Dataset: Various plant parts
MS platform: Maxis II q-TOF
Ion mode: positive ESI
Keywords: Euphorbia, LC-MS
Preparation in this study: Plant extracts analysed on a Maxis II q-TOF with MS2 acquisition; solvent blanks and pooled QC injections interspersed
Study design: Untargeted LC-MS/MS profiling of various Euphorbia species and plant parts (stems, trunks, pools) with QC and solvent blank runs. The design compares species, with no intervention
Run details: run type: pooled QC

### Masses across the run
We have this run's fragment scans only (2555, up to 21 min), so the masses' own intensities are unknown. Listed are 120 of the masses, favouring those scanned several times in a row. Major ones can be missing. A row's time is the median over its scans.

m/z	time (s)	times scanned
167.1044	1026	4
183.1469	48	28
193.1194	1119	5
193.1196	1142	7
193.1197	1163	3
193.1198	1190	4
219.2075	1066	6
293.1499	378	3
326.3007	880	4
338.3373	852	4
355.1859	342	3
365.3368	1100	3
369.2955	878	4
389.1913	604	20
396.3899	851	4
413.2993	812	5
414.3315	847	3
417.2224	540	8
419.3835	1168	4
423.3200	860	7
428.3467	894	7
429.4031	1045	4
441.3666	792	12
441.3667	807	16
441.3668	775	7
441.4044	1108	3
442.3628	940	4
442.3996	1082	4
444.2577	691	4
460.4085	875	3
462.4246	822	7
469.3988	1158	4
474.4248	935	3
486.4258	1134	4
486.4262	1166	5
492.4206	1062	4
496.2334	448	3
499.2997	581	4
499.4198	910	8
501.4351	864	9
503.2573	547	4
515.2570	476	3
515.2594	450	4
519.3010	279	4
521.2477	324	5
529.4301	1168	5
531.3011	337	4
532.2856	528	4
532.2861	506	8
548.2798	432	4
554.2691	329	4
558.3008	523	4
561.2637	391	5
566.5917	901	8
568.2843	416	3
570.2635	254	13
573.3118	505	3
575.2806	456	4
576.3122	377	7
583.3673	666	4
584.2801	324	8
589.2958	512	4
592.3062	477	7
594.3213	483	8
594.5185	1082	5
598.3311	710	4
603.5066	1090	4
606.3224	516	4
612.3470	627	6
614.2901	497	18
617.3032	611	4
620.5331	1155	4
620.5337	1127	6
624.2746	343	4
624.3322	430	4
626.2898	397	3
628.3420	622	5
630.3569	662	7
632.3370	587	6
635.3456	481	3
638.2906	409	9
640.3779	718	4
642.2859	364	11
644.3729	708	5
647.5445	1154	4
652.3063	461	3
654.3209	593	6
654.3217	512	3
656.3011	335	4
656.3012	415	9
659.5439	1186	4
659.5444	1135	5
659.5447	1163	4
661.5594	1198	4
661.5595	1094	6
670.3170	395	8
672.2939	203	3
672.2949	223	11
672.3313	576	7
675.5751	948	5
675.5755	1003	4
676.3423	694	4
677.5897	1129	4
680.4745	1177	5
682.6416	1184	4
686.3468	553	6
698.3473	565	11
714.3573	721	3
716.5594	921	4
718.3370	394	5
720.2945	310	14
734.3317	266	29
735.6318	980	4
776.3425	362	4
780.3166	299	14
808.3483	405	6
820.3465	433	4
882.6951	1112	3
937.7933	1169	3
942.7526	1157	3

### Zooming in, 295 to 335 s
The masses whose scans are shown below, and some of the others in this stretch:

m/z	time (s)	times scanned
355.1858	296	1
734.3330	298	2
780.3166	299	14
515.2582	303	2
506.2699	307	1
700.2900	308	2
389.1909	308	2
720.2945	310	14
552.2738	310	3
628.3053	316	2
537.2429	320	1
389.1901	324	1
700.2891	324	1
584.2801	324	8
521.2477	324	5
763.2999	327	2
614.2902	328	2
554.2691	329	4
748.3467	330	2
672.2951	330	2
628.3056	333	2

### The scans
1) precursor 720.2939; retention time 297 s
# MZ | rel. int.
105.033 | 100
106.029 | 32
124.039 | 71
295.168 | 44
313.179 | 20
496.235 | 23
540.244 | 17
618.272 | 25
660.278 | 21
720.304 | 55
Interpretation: C39H46NO12+; most likely C39H45NO12 as [M+H]+. No structure assigned.
Peaks:
- 720.304 C39H46NO12+ precursor
- 660.278 C37H42NO10+ (loss of C2H4O2)
- 618.272 C35H40NO9+ (loss of C4H6O3)
- 540.244 C26H38NO11+ (loss of C13H8O)
- 313.179 C20H25O3+
- 295.168 C20H23O2+
- 124.039 C6H6NO2+
- 106.029 C6H4NO+
- 105.033 C7H5O+

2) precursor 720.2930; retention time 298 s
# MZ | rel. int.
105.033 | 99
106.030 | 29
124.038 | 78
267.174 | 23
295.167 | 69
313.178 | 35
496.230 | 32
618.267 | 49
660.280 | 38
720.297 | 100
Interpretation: C39H46NO12+; most likely C39H45NO12 as [M+H]+. No structure assigned.
Peaks:
- 720.297 C39H46NO12+ precursor
- 660.280 C37H42NO10+ (loss of C2H4O2)
- 618.267 C35H40NO9+ (loss of C4H6O3)
- 496.230 C28H34NO7+
- 313.178 C20H25O3+
- 295.167 C20H23O2+
- 267.174 C19H23O+
- 124.038 C6H6NO2+
- 106.030 C6H4NO+
- 105.033 C7H5O+

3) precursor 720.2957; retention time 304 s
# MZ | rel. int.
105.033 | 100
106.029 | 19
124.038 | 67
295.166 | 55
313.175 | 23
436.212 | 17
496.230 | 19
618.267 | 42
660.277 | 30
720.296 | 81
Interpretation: C39H46NO12+; most likely C39H45NO12 as [M+H]+. No structure assigned.
Peaks:
- 720.296 C39H46NO12+ precursor
- 660.277 C37H42NO10+ (loss of C2H4O2)
- 618.267 C35H40NO9+ (loss of C4H6O3)
- 496.230 C28H34NO7+
- 295.166 C20H23O2+
- 124.038 C6H6NO2+
- 106.029 C6H4NO+
- 105.033 C7H5O+

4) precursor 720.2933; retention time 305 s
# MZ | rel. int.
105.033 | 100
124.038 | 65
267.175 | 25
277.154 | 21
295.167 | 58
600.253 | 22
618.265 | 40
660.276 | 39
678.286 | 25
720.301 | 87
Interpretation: C39H46NO12+; most likely C39H45NO12 as [M+H]+. No structure assigned.
Peaks:
- 720.301 C39H46NO12+ precursor
- 678.286 C37H44NO11+ (loss of C2H2O)
- 660.276 C37H42NO10+ (loss of C2H4O2)
- 618.265 C35H40NO9+ (loss of C4H6O3)
- 600.253 C35H38NO8+ (loss of C4H8O4)
- 295.167 C20H23O2+
- 267.175 C19H23O+
- 124.038 C6H6NO2+
- 105.033 C7H5O+

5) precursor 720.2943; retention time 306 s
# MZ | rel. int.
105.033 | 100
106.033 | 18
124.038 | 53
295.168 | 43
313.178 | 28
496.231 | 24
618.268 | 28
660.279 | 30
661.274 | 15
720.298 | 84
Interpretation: C39H46NO12+; most likely C39H45NO12 as [M+H]+. No structure assigned. This scan alone may not settle the call.
Peaks:
- 720.298 C39H46NO12+ precursor
- 660.279 C37H42NO10+ (loss of C2H4O2)
- 618.268 C35H40NO9+ (loss of C4H6O3)
- 496.231 C28H34NO7+
- 313.178 C20H25O3+
- 295.168 C20H23O2+
- 124.038 C6H6NO2+
- 105.033 C7H5O+

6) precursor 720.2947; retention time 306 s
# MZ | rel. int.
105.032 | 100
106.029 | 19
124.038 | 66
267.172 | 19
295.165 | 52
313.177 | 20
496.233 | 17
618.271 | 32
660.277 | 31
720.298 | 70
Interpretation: C39H46NO12+; most likely C39H45NO12 as [M+H]+. No structure assigned.
Peaks:
- 720.298 C39H46NO12+ precursor
- 660.277 C37H42NO10+ (loss of C2H4O2)
- 618.271 C35H40NO9+ (loss of C4H6O3)
- 313.177 C20H25O3+
- 267.172 C19H23O+
- 124.038 C6H6NO2+
- 106.029 C6H4NO+
- 105.032 C7H5O+

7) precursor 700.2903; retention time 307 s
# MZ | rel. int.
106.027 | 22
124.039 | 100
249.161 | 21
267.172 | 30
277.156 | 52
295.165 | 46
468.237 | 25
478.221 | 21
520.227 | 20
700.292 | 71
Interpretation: Ion formula probably C36H46NO13+.
Peaks:
- 700.292 C36H46NO13+ precursor
- 520.227 C30H34NO7+ (loss of C6H12O6)
- 478.221 C28H32NO6+
- 468.237 C27H34NO6+
- 277.156 C20H21O+
- 267.172 C19H23O+
- 249.161 C19H21+
- 124.039 C6H6NO2+
- 106.027 C6H4NO+

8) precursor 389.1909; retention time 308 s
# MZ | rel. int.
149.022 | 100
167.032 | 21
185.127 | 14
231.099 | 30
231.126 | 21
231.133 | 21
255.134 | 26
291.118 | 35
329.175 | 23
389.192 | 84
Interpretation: Unassigned.

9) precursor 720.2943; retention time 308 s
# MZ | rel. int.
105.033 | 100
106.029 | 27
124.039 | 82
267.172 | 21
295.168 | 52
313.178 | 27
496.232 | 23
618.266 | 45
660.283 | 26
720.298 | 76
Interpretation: C39H46NO12+; most likely C39H45NO12 as [M+H]+. No structure assigned.
Peaks:
- 720.298 C39H46NO12+ precursor
- 660.283 C37H42NO10+ (loss of C2H4O2)
- 618.266 C35H40NO9+ (loss of C4H6O3)
- 496.232 C28H34NO7+
- 313.178 C20H25O3+
- 295.168 C20H23O2+
- 267.172 C19H23O+
- 124.039 C6H6NO2+
- 106.029 C6H4NO+
- 105.033 C7H5O+

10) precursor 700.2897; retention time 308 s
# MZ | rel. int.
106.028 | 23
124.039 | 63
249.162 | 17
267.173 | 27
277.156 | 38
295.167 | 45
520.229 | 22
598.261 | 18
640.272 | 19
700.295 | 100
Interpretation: Ion formula probably C36H46NO13+.
Peaks:
- 700.295 C36H46NO13+ precursor
- 640.272 C34H42NO11+ (loss of C2H4O2)
- 598.261 C32H40NO10+ (loss of C4H6O3)
- 520.229 C30H34NO7+ (loss of C6H12O6)
- 295.167 C20H23O2+
- 277.156 C20H21O+
- 267.173 C19H23O+
- 249.162 C19H21+
- 124.039 C6H6NO2+
- 106.028 C6H4NO+

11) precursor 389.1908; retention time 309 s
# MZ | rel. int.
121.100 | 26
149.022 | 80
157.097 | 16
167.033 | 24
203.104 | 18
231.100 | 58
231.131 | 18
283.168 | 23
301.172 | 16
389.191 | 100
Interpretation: No annotation.

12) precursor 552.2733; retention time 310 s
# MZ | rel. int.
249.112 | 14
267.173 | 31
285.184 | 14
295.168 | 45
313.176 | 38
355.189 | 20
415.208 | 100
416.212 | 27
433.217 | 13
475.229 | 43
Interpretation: C28H42NO10+; most likely C28H38O10 as [M+NH4]+. No structure assigned. Class: Prenol lipids. This scan alone may not settle the call.
Chance of each structure for C28H38O10 [M+NH4]+:
- C=C1C(OC(C)=O)CC(=O)C(C)(C)C=CC(C)C(=O)C2(OC(C)=O)CC(C)C(OC(C)=O)C2C1OC(C)=O (0.16)
- CC(=O)OC1C(=O)C(C)=CC23OC2(CC(C)C3OC(C)=O)C(OC(C)=O)C(C)C(OC(C)=O)C2C1C2(C)C (0.07)
- none of these (0.77)
Peaks:
- 475.229 C26H35O8+ (loss of C2H7NO2)
- 433.217 C24H33O7+ (loss of C4H9NO3)
- 415.208 C24H31O6+ (loss of C4H11NO4)
- 355.189 C22H27O4+ (loss of C6H15NO6)
- 313.176 C20H25O3+
- 295.168 C20H23O2+
- 285.184 C19H25O2+
- 267.173 C19H23O+
- 249.112 C14H17O4+

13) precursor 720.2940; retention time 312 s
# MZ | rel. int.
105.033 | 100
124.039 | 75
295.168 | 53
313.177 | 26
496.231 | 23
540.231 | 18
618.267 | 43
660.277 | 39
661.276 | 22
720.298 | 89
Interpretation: C39H46NO12+; most likely C39H45NO12 as [M+H]+. No structure assigned.
Peaks:
- 720.298 C39H46NO12+ precursor
- 660.277 C37H42NO10+ (loss of C2H4O2)
- 618.267 C35H40NO9+ (loss of C4H6O3)
- 496.231 C28H34NO7+
- 313.177 C20H25O3+
- 295.168 C20H23O2+
- 124.039 C6H6NO2+
- 105.033 C7H5O+

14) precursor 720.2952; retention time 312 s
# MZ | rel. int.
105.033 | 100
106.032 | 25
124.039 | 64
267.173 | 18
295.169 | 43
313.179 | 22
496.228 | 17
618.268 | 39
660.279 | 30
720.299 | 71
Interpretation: C39H46NO12+; most likely C39H45NO12 as [M+H]+. No structure assigned.
Peaks:
- 720.299 C39H46NO12+ precursor
- 660.279 C37H42NO10+ (loss of C2H4O2)
- 618.268 C35H40NO9+ (loss of C4H6O3)
- 496.228 C28H34NO7+
- 313.179 C20H25O3+
- 295.169 C20H23O2+
- 267.173 C19H23O+
- 124.039 C6H6NO2+
- 105.033 C7H5O+

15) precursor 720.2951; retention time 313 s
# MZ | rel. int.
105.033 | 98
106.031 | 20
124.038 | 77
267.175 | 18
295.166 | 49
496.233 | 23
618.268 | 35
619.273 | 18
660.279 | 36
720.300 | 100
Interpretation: C39H46NO12+; most likely C39H45NO12 as [M+H]+. No structure assigned.
Peaks:
- 720.300 C39H46NO12+ precursor
- 660.279 C37H42NO10+ (loss of C2H4O2)
- 618.268 C35H40NO9+ (loss of C4H6O3)
- 295.166 C20H23O2+
- 267.175 C19H23O+
- 124.038 C6H6NO2+
- 105.033 C7H5O+

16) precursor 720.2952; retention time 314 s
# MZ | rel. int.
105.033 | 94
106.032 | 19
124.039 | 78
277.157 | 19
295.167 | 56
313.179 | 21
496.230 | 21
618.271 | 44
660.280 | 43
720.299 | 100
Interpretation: C39H46NO12+; most likely C39H45NO12 as [M+H]+. No structure assigned.
Peaks:
- 720.299 C39H46NO12+ precursor
- 660.280 C37H42NO10+ (loss of C2H4O2)
- 618.271 C35H40NO9+ (loss of C4H6O3)
- 496.230 C28H34NO7+
- 313.179 C20H25O3+
- 295.167 C20H23O2+
- 277.157 C20H21O+
- 124.039 C6H6NO2+
- 105.033 C7H5O+

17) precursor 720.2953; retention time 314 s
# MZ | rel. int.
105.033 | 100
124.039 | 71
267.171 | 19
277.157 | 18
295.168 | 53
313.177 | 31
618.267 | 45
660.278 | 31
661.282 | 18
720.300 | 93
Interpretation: C39H46NO12+; most likely C39H45NO12 as [M+H]+. No structure assigned.
Peaks:
- 720.300 C39H46NO12+ precursor
- 660.278 C37H42NO10+ (loss of C2H4O2)
- 618.267 C35H40NO9+ (loss of C4H6O3)
- 313.177 C20H25O3+
- 295.168 C20H23O2+
- 277.157 C20H21O+
- 267.171 C19H23O+
- 124.039 C6H6NO2+
- 105.033 C7H5O+

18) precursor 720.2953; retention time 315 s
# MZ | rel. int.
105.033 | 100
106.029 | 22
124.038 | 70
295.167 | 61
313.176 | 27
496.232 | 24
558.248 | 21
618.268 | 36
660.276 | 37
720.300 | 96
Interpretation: C39H46NO12+; most likely C39H45NO12 as [M+H]+. No structure assigned.
Peaks:
- 720.300 C39H46NO12+ precursor
- 660.276 C37H42NO10+ (loss of C2H4O2)
- 618.268 C35H40NO9+ (loss of C4H6O3)
- 558.248 C33H36NO7+ (loss of C6H10O5)
- 496.232 C28H34NO7+
- 313.176 C20H25O3+
- 295.167 C20H23O2+
- 124.038 C6H6NO2+
- 106.029 C6H4NO+
- 105.033 C7H5O+

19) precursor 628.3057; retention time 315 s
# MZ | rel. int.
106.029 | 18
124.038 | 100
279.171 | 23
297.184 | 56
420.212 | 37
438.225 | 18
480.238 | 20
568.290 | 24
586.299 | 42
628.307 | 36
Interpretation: Tentatively C=C1CC(OC(C)=O)C(OC(=O)c2cccnc2)C(C)(C)C=CC(C)C(=O)C2(OC(C)=O)CC(C)C(OC(=O)C(C)C)C2C1O or a related isomer (C34H45NO10, [M+H]+).
Peaks:
- 628.307 C34H46NO10+ precursor
- 586.299 C32H44NO9+ (loss of C2H2O)
- 568.290 C32H42NO8+ (loss of C2H4O2)
- 480.238 C28H34NO6+ (loss of C6H12O4)
- 438.225 C26H32NO5+ (loss of C8H14O5)
- 297.184 C20H25O2+
- 279.171 C20H23O+
- 124.038 C6H6NO2+
- 106.029 C6H4NO+

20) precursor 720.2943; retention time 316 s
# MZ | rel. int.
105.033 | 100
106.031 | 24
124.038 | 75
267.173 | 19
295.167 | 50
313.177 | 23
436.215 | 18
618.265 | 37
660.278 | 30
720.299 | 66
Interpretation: C39H46NO12+; most likely C39H45NO12 as [M+H]+. No structure assigned.
Peaks:
- 720.299 C39H46NO12+ precursor
- 660.278 C37H42NO10+ (loss of C2H4O2)
- 618.265 C35H40NO9+ (loss of C4H6O3)
- 313.177 C20H25O3+
- 295.167 C20H23O2+
- 267.173 C19H23O+
- 124.038 C6H6NO2+
- 105.033 C7H5O+

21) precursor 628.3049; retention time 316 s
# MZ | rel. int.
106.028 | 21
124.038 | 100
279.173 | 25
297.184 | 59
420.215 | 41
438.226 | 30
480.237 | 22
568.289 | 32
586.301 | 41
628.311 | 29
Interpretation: Tentatively C=C1CC(OC(C)=O)C(OC(=O)c2cccnc2)C(C)(C)C=CC(C)C(=O)C2(OC(C)=O)CC(C)C(OC(=O)C(C)C)C2C1O or a related isomer (C34H45NO10, [M+H]+).
Peaks:
- 628.311 C34H46NO10+ precursor
- 586.301 C32H44NO9+ (loss of C2H2O)
- 568.289 C32H42NO8+ (loss of C2H4O2)
- 480.237 C28H34NO6+ (loss of C6H12O4)
- 438.226 C26H32NO5+ (loss of C8H14O5)
- 420.215 C26H30NO4+
- 297.184 C20H25O2+
- 279.173 C20H23O+
- 124.038 C6H6NO2+
- 106.028 C6H4NO+

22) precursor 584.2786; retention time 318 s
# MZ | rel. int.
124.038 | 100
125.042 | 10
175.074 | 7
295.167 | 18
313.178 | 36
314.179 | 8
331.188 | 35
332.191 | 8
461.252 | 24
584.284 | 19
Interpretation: Tentatively CC(=O)OC(CC1=CC(=O)OC1)C1(C)C2CCC=C(C)C2(C)C(OC(=O)c2cccnc2)C(OC(=O)C(C)C)C1(C)O or a related isomer (C32H41NO9, [M+H]+). Class: Prenol lipids.
Chance of each structure for C32H41NO9 [M+H]+:
- CC(=O)OC(CC1=CC(=O)OC1)C1(C)C2CCC=C(C)C2(C)C(OC(=O)c2cccnc2)C(OC(=O)C(C)C)C1(C)O (0.22)
- none of these (0.78)
Peaks:
- 584.284 C32H42NO9+ precursor
- 461.252 C26H37O7+ (loss of C6H5NO2)
- 331.188 C20H27O4+
- 313.178 C20H25O3+
- 295.167 C20H23O2+
- 175.074 C11H11O2+
- 124.038 C6H6NO2+

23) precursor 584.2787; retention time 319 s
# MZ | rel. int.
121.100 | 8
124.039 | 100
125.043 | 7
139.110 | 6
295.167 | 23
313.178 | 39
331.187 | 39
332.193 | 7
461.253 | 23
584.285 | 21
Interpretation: Tentatively CC(=O)OC(CC1=CC(=O)OC1)C1(C)C2CCC=C(C)C2(C)C(OC(=O)c2cccnc2)C(OC(=O)C(C)C)C1(C)O or a related isomer (C32H41NO9, [M+H]+). Class: Prenol lipids.
Chance of each structure for C32H41NO9 [M+H]+:
- CC(=O)OC(CC1=CC(=O)OC1)C1(C)C2CCC=C(C)C2(C)C(OC(=O)c2cccnc2)C(OC(=O)C(C)C)C1(C)O (0.22)
- none of these (0.78)
Peaks:
- 584.285 C32H42NO9+ precursor
- 461.253 C26H37O7+ (loss of C6H5NO2)
- 331.187 C20H27O4+
- 313.178 C20H25O3+
- 295.167 C20H23O2+
- 139.110 C9H15O+
- 124.039 C6H6NO2+
- 121.100 C9H13+

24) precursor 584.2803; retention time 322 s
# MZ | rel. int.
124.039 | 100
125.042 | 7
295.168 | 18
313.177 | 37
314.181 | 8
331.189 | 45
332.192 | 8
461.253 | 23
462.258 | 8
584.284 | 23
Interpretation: Tentatively CC(=O)OC(CC1=CC(=O)OC1)C1(C)C2CCC=C(C)C2(C)C(OC(=O)c2cccnc2)C(OC(=O)C(C)C)C1(C)O or a related isomer (C32H41NO9, [M+H]+). Class: Prenol lipids.
Chance of each structure for C32H41NO9 [M+H]+:
- CC(=O)OC(CC1=CC(=O)OC1)C1(C)C2CCC=C(C)C2(C)C(OC(=O)c2cccnc2)C(OC(=O)C(C)C)C1(C)O (0.22)
- none of these (0.78)
Peaks:
- 584.284 C32H42NO9+ precursor
- 461.253 C26H37O7+ (loss of C6H5NO2)
- 331.189 C20H27O4+
- 313.177 C20H25O3+
- 295.168 C20H23O2+
- 124.039 C6H6NO2+

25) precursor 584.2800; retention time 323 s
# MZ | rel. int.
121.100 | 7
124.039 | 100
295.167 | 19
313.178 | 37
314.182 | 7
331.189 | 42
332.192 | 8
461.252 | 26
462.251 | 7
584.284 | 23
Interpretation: Tentatively CC(=O)OC(CC1=CC(=O)OC1)C1(C)C2CCC=C(C)C2(C)C(OC(=O)c2cccnc2)C(OC(=O)C(C)C)C1(C)O or a related isomer (C32H41NO9, [M+H]+). Class: Prenol lipids.
Chance of each structure for C32H41NO9 [M+H]+:
- CC(=O)OC(CC1=CC(=O)OC1)C1(C)C2CCC=C(C)C2(C)C(OC(=O)c2cccnc2)C(OC(=O)C(C)C)C1(C)O (0.22)
- none of these (0.78)
Peaks:
- 584.284 C32H42NO9+ precursor
- 462.251 C25H36NO7+ (loss of C7H6O2)
- 461.252 C26H37O7+ (loss of C6H5NO2)
- 331.189 C20H27O4+
- 313.178 C20H25O3+
- 295.167 C20H23O2+
- 124.039 C6H6NO2+
- 121.100 C9H13+

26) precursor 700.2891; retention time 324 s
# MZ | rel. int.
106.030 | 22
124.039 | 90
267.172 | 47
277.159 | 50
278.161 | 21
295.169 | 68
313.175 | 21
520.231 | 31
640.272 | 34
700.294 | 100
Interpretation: Ion formula probably C36H46NO13+.
Peaks:
- 700.294 C36H46NO13+ precursor
- 640.272 C34H42NO11+ (loss of C2H4O2)
- 520.231 C30H34NO7+ (loss of C6H12O6)
- 295.169 C20H23O2+
- 277.159 C20H21O+
- 267.172 C19H23O+
- 124.039 C6H6NO2+
- 106.030 C6H4NO+

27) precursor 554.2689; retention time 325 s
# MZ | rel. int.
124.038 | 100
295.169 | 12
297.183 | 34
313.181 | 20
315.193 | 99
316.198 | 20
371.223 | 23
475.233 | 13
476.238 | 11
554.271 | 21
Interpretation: Ion formula probably C31H40NO8+.
Peaks:
- 554.271 C31H40NO8+ precursor
- 476.238 C29H34NO5+ (loss of C2H6O3)
- 475.233 C26H35O8+ (loss of C5H5N)
- 371.223 C23H31O4+ (loss of C8H9NO4)
- 315.193 C20H27O3+
- 313.181 C20H25O3+
- 297.183 C20H25O2+
- 295.169 C20H23O2+
- 124.038 C6H6NO2+

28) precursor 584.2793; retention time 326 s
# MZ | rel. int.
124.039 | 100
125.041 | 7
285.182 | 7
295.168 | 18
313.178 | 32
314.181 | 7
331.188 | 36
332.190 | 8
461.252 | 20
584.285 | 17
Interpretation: Tentatively CC(=O)OC(CC1=CC(=O)OC1)C1(C)C2CCC=C(C)C2(C)C(OC(=O)c2cccnc2)C(OC(=O)C(C)C)C1(C)O or a related isomer (C32H41NO9, [M+H]+). Class: Prenol lipids.
Chance of each structure for C32H41NO9 [M+H]+:
- CC(=O)OC(CC1=CC(=O)OC1)C1(C)C2CCC=C(C)C2(C)C(OC(=O)c2cccnc2)C(OC(=O)C(C)C)C1(C)O (0.22)
- none of these (0.78)
Peaks:
- 584.285 C32H42NO9+ precursor
- 461.252 C26H37O7+ (loss of C6H5NO2)
- 331.188 C20H27O4+
- 313.178 C20H25O3+
- 295.168 C20H23O2+
- 285.182 C19H25O2+
- 124.039 C6H6NO2+

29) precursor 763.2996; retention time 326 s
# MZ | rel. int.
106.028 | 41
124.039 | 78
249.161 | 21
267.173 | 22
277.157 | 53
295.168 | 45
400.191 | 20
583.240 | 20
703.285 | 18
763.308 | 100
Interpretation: Ion formula probably C40H47N2O13+. This scan alone may not settle the call.
Peaks:
- 763.308 C40H47N2O13+ precursor
- 703.285 C38H43N2O11+ (loss of C2H4O2)
- 583.240 C34H35N2O7+ (loss of C6H12O6)
- 267.173 C19H23O+
- 124.039 C6H6NO2+
- 106.028 C6H4NO+

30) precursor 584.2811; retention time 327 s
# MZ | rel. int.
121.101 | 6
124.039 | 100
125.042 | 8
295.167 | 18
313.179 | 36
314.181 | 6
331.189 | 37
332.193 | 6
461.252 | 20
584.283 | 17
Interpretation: Tentatively CC(=O)OC(CC1=CC(=O)OC1)C1(C)C2CCC=C(C)C2(C)C(OC(=O)c2cccnc2)C(OC(=O)C(C)C)C1(C)O or a related isomer (C32H41NO9, [M+H]+). Class: Prenol lipids.
Chance of each structure for C32H41NO9 [M+H]+:
- CC(=O)OC(CC1=CC(=O)OC1)C1(C)C2CCC=C(C)C2(C)C(OC(=O)c2cccnc2)C(OC(=O)C(C)C)C1(C)O (0.22)
- none of these (0.78)
Peaks:
- 584.283 C32H42NO9+ precursor
- 461.252 C26H37O7+ (loss of C6H5NO2)
- 331.189 C20H27O4+
- 313.179 C20H25O3+
- 295.167 C20H23O2+
- 124.039 C6H6NO2+
- 121.101 C9H13+

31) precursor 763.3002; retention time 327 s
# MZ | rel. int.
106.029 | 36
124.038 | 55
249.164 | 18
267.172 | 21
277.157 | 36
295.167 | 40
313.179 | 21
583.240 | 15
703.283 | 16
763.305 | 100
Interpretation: Ion formula probably C40H47N2O13+.
Peaks:
- 763.305 C40H47N2O13+ precursor
- 703.283 C38H43N2O11+ (loss of C2H4O2)
- 249.164 C19H21+
- 124.038 C6H6NO2+
- 106.029 C6H4NO+

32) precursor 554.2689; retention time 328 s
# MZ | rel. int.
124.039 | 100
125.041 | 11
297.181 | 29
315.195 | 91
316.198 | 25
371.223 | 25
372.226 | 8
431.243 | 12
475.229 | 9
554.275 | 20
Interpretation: Ion formula probably C31H40NO8+.
Peaks:
- 554.275 C31H40NO8+ precursor
- 475.229 C26H35O8+ (loss of C5H5N)
- 431.243 C25H35O6+ (loss of C6H5NO2)
- 371.223 C23H31O4+ (loss of C8H9NO4)
- 315.195 C20H27O3+
- 297.181 C20H25O2+
- 124.039 C6H6NO2+

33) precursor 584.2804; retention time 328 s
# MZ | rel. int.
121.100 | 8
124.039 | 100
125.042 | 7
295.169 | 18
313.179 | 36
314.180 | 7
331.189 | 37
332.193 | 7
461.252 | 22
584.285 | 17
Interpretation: Tentatively CC(=O)OC(CC1=CC(=O)OC1)C1(C)C2CCC=C(C)C2(C)C(OC(=O)c2cccnc2)C(OC(=O)C(C)C)C1(C)O or a related isomer (C32H41NO9, [M+H]+). Class: Prenol lipids.
Chance of each structure for C32H41NO9 [M+H]+:
- CC(=O)OC(CC1=CC(=O)OC1)C1(C)C2CCC=C(C)C2(C)C(OC(=O)c2cccnc2)C(OC(=O)C(C)C)C1(C)O (0.22)
- none of these (0.78)
Peaks:
- 584.285 C32H42NO9+ precursor
- 461.252 C26H37O7+ (loss of C6H5NO2)
- 331.189 C20H27O4+
- 313.179 C20H25O3+
- 295.169 C20H23O2+
- 124.039 C6H6NO2+
- 121.100 C9H13+

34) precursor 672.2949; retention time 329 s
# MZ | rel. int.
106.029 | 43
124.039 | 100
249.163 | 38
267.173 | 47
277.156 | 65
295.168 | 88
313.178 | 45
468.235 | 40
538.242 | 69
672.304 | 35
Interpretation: C35H46NO12+; most likely C35H45NO12 as [M+H]+. No structure assigned.
Peaks:
- 672.304 C35H46NO12+ precursor
- 538.242 C30H36NO8+ (loss of C5H10O4)
- 468.235 C27H34NO6+
- 313.178 C20H25O3+
- 295.168 C20H23O2+
- 277.156 C20H21O+
- 267.173 C19H23O+
- 249.163 C19H21+
- 124.039 C6H6NO2+
- 106.029 C6H4NO+

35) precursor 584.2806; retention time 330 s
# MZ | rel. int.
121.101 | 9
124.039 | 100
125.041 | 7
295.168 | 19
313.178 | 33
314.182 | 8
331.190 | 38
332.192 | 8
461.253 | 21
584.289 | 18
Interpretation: Tentatively CC(=O)OC(CC1=CC(=O)OC1)C1(C)C2CCC=C(C)C2(C)C(OC(=O)c2cccnc2)C(OC(=O)C(C)C)C1(C)O or a related isomer (C32H41NO9, [M+H]+). Class: Prenol lipids.
Chance of each structure for C32H41NO9 [M+H]+:
- CC(=O)OC(CC1=CC(=O)OC1)C1(C)C2CCC=C(C)C2(C)C(OC(=O)c2cccnc2)C(OC(=O)C(C)C)C1(C)O (0.22)
- none of these (0.78)
Peaks:
- 584.289 C32H42NO9+ precursor
- 461.253 C26H37O7+ (loss of C6H5NO2)
- 331.190 C20H27O4+
- 313.178 C20H25O3+
- 295.168 C20H23O2+
- 124.039 C6H6NO2+
- 121.101 C9H13+

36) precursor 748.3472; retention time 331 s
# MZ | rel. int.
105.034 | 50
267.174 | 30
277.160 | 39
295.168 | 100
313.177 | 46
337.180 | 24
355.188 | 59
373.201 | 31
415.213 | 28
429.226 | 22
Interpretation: C38H54NO14+; most likely C38H50O14 as [M+NH4]+. No structure assigned.
Peaks:
- 429.226 C25H33O6+
- 373.201 C22H29O5+
- 355.188 C22H27O4+
- 337.180 C22H25O3+
- 313.177 C20H25O3+
- 295.168 C20H23O2+
- 277.160 C20H21O+
- 267.174 C19H23O+
- 105.034 C7H5O+

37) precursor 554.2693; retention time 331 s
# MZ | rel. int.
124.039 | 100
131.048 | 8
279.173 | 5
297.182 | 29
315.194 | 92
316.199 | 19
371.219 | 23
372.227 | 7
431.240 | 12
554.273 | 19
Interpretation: Ion formula probably C31H40NO8+.
Peaks:
- 554.273 C31H40NO8+ precursor
- 431.240 C25H35O6+ (loss of C6H5NO2)
- 371.219 C23H31O4+ (loss of C8H9NO4)
- 315.194 C20H27O3+
- 297.182 C20H25O2+
- 279.173 C20H23O+
- 131.048 C9H7O+
- 124.039 C6H6NO2+

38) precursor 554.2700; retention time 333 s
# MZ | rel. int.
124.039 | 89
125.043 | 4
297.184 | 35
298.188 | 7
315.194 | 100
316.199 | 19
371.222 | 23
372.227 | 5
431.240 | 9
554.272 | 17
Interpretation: Ion formula probably C31H40NO8+.
Peaks:
- 554.272 C31H40NO8+ precursor
- 431.240 C25H35O6+ (loss of C6H5NO2)
- 371.222 C23H31O4+ (loss of C8H9NO4)
- 315.194 C20H27O3+
- 297.184 C20H25O2+
- 124.039 C6H6NO2+

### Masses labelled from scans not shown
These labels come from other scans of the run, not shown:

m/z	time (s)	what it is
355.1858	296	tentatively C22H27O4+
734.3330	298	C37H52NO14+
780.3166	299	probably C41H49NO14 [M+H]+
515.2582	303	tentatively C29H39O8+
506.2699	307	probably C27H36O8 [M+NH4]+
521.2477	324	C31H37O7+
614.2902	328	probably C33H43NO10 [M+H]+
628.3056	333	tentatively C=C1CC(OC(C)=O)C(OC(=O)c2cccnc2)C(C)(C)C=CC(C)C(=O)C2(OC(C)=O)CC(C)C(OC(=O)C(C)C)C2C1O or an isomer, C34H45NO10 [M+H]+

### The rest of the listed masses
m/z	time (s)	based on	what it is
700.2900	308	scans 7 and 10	tentatively C36H46NO13+
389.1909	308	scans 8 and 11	unassigned
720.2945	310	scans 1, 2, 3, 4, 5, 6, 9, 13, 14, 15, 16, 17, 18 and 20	probably C39H45NO12 [M+H]+
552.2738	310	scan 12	probably C28H38O10 [M+NH4]+
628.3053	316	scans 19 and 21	tentatively C=C1CC(OC(C)=O)C(OC(=O)c2cccnc2)C(C)(C)C=CC(C)C(=O)C2(OC(C)=O)CC(C)C(OC(=O)C(C)C)C2C1O or an isomer, C34H45NO10 [M+H]+
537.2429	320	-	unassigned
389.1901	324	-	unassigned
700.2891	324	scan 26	tentatively C36H46NO13+
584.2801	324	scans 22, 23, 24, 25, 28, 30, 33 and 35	tentatively CC(=O)OC(CC1=CC(=O)OC1)C1(C)C2CCC=C(C)C2(C)C(OC(=O)c2cccnc2)C(OC(=O)C(C)C)C1(C)O or an isomer, C32H41NO9 [M+H]+
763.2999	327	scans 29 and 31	tentatively C40H47N2O13+
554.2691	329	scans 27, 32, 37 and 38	tentatively C31H40NO8+
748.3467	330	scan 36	probably C38H50O14 [M+NH4]+
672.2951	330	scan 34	probably C35H45NO12 [M+H]+